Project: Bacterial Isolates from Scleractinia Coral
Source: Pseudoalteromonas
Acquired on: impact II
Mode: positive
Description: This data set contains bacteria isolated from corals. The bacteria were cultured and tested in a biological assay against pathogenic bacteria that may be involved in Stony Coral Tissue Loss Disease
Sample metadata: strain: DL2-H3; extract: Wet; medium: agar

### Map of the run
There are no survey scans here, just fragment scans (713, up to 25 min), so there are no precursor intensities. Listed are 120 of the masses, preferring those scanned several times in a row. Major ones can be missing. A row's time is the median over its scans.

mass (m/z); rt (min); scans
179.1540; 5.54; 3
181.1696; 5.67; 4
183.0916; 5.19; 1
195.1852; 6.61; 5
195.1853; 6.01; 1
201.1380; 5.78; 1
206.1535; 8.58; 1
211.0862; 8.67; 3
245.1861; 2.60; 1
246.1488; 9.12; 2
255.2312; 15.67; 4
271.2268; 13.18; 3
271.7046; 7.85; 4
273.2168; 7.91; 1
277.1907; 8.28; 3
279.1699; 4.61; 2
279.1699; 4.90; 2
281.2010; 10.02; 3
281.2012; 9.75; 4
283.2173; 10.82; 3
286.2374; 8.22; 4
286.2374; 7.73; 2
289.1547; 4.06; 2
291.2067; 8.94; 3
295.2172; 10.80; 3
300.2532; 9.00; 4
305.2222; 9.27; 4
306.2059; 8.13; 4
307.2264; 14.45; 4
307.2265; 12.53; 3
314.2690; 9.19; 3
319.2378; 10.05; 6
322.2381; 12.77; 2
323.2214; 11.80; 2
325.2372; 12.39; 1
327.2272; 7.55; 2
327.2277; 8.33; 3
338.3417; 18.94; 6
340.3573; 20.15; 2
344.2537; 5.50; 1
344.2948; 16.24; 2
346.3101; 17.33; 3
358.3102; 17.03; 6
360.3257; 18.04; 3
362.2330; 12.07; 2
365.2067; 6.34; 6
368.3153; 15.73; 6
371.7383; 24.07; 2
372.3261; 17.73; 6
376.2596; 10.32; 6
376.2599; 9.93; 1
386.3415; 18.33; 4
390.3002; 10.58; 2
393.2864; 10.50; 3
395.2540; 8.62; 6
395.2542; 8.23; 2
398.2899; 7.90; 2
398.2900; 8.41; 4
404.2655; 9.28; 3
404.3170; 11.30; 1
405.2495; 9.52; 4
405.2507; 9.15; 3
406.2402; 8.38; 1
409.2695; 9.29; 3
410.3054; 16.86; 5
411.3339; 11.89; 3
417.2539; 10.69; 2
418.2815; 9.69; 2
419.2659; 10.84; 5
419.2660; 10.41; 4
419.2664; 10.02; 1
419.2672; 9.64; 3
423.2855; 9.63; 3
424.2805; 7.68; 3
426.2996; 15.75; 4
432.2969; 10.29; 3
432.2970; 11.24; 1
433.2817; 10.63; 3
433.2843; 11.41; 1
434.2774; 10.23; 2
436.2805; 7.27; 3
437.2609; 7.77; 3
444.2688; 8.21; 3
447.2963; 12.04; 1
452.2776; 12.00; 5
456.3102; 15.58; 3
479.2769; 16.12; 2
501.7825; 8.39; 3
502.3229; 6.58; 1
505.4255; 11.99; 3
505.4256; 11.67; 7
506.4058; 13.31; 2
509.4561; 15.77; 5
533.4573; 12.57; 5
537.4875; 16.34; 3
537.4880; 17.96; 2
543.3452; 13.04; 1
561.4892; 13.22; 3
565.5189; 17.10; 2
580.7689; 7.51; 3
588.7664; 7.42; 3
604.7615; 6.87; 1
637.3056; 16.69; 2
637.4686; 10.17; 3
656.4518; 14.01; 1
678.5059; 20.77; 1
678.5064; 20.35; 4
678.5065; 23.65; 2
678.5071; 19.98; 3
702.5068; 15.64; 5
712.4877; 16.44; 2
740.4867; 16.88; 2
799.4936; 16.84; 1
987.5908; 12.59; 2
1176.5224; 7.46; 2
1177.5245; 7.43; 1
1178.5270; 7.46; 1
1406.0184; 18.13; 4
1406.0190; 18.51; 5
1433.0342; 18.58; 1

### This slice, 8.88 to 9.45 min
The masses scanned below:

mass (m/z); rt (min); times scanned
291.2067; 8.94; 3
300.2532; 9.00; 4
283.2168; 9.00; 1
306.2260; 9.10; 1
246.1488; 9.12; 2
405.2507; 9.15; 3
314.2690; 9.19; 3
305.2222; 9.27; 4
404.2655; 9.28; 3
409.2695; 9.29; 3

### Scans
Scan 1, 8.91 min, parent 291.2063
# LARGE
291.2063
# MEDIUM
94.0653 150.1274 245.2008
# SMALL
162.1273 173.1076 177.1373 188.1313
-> Ion C17H27N2O2+, likely [M+H]+ of C17H26N2O2; structure open. Estimated probability 0.85. Likely class: Carboxylic acids and derivatives.
Peak assignments: 291.2063 C17H27N2O2+ precursor; 245.2008 C16H25N2+ (loss of CH2O2); 188.1313 C12H16N2+•; 173.1076 C11H13N2+; 162.1273 C11H16N+; 150.1274 C10H16N+; 94.0653 C6H8N+

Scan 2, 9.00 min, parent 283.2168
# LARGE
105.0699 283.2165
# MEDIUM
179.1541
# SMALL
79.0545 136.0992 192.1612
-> Ion formula C19H27N2+; adduct and structure open. Estimated probability 0.99.
Peak assignments: 283.2165 C19H27N2+ precursor; 192.1612 C12H20N2+•; 179.1541 C11H19N2+; 136.0992 C8H12N2+•; 105.0699 C8H9+; 79.0545 C6H7+

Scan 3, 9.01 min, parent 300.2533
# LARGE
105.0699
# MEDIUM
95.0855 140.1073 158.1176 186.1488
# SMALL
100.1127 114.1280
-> Best ion formula, uncertain: C17H34NO3+. Estimated probability 0.82.
Peak assignments: 186.1488 C10H20NO2+; 158.1176 C8H16NO2+; 140.1073 C8H14NO+; 114.1280 C7H16N+; 105.0699 C8H9+; 100.1127 C6H14N+; 95.0855 C7H11+

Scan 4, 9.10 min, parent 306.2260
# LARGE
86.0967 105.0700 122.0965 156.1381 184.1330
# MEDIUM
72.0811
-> Ion C18H29N2O2+, likely [M+H]+ of C18H28N2O2; structure open. What was isolated is the M+1 isotope of that ion. Estimated probability 0.85.

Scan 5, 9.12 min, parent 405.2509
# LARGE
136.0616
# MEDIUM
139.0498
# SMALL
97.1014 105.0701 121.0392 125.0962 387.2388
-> Low-mass fragments fit 139.0498 C6H7N2O2+, 136.0616 C5H6N5+. Commonly read as 136.0616 (protonated adenine), though other structures fit. No formula scored well. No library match.

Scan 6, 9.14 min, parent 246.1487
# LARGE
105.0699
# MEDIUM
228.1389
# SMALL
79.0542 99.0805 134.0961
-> Ion C15H20NO2+, likely [M+H]+ of C15H19NO2; structure open. Estimated probability 0.97.
Peak assignments: 228.1389 C15H18NO+ (loss of H2O); 105.0699 C8H9+; 99.0805 C6H11O+; 79.0542 C6H7+

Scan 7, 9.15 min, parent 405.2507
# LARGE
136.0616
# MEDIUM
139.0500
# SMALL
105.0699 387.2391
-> Best ion formula, uncertain: C21H33N4O4+. This scan alone may not settle the call.

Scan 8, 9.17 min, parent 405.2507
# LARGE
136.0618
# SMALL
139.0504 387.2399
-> Best ion formula, uncertain: C21H33N4O4+. This scan alone may not settle the call.

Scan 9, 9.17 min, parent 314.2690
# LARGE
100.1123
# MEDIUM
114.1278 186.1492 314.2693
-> Ion C18H36NO3+, likely [M+H]+ of C18H35NO3; structure open. Estimated probability 0.83.
Peak assignments: 314.2693 C18H36NO3+ precursor; 186.1492 C10H20NO2+; 114.1278 C7H16N+; 100.1123 C6H14N+

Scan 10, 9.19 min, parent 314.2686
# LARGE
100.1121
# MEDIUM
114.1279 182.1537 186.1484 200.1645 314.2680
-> Ion formula C18H36NO3+; adduct and structure open. Estimated probability 1.00.
Peak assignments: 314.2680 C18H36NO3+ precursor; 200.1645 C11H22NO2+; 186.1484 C10H20NO2+; 182.1537 C11H20NO+; 114.1279 C7H16N+; 100.1121 C6H14N+

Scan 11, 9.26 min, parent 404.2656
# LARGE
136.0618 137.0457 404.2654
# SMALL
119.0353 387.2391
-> Ion C21H34N5O3+, likely [M+H]+ of C21H33N5O3; structure open. Estimated probability 0.99. Likely class: Imidazopyrimidines.
Peak assignments: 404.2654 C21H34N5O3+ precursor; 137.0457 C5H5N4O+; 136.0618 C5H6N5+
Candidates for C21H33N5O3 [M+H]+, with the chance of each: 0.20 O=C(O)CCCCCCCCCCCCCCC(=O)Nc1ncnc2nc[nH]c12 (in silico); 0.80 other

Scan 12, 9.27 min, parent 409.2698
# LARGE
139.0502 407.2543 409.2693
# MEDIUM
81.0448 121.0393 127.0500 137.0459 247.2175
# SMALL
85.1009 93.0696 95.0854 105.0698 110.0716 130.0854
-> Best ion formula, uncertain: C22H37N2O5+. This ion alone may not settle the call. Estimated probability 0.62.
Peak assignments: 409.2693 C22H37N2O5+ precursor; 247.2175 C16H27N2+; 139.0502 C6H7N2O2+; 130.0854 C6H12NO2+; 127.0500 C5H7N2O2+; 121.0393 C6H5N2O+; 105.0698 C8H9+; 95.0854 C7H11+; 93.0696 C7H9+; 85.1009 C6H13+; 81.0448 C4H5N2+

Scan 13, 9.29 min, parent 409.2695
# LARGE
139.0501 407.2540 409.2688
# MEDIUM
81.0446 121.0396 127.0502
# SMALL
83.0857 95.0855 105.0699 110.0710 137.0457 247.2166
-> Best ion formula, uncertain: C22H37N2O5+. This ion alone may not settle the call. Estimated probability 0.59.
Peak assignments: 409.2688 C22H37N2O5+ precursor; 247.2166 C16H27N2+; 139.0501 C6H7N2O2+; 127.0502 C5H7N2O2+; 121.0396 C6H5N2O+; 105.0699 C8H9+; 83.0857 C6H11+; 81.0446 C4H5N2+

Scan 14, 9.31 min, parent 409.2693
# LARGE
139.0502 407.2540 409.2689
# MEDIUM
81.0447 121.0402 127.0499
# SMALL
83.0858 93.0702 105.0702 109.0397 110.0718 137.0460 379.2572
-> Best ion formula, uncertain: C22H37N2O5+. This ion alone may not settle the call. Estimated probability 0.56.
Peak assignments: 409.2689 C22H37N2O5+ precursor; 379.2572 C21H35N2O4+ (loss of CH2O); 139.0502 C6H7N2O2+; 127.0499 C5H7N2O2+; 121.0402 C6H5N2O+; 109.0397 C5H5N2O+; 105.0702 C8H9+; 83.0858 C6H11+; 81.0447 C4H5N2+

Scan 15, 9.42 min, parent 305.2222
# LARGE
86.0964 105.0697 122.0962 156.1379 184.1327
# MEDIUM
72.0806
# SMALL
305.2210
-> Ion C18H29N2O2+, likely [M+H]+ of C18H28N2O2; structure open. Estimated probability 0.99. Likely class: Carboxylic acids and derivatives.
Peak assignments: 305.2210 C18H29N2O2+ precursor; 184.1327 C10H18NO2+; 156.1379 C9H18NO+; 122.0962 C8H12N+; 105.0697 C8H9+; 86.0964 C5H12N+; 72.0806 C4H10N+
Candidates for C18H28N2O2 [M+H]+, with the chance of each: 0.13 2-(butanoylamino)-4-methyl-N-(2-phenylethyl)pentanamide, CCCC(=O)NC(CC(C)C)C(=O)NCCc1ccccc1; 0.04 CCCC(=O)NC(C(=O)NCCc1ccccc1)C(C)CC (in silico); 0.83 other

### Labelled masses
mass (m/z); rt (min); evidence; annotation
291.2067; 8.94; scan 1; probably C17H26N2O2 [M+H]+
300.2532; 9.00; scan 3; tentatively C17H34NO3+
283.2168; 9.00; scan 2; C19H27N2+
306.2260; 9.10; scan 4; perhaps an isotope peak of C18H29N2O2+
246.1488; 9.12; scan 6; probably C15H19NO2 [M+H]+
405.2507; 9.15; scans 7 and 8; tentatively C21H33N4O4+
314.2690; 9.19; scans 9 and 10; probably C18H35NO3 [M+H]+
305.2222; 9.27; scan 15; probably C18H28N2O2 [M+H]+
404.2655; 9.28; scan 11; probably C21H33N5O3 [M+H]+
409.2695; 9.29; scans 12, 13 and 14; tentatively C22H37N2O5+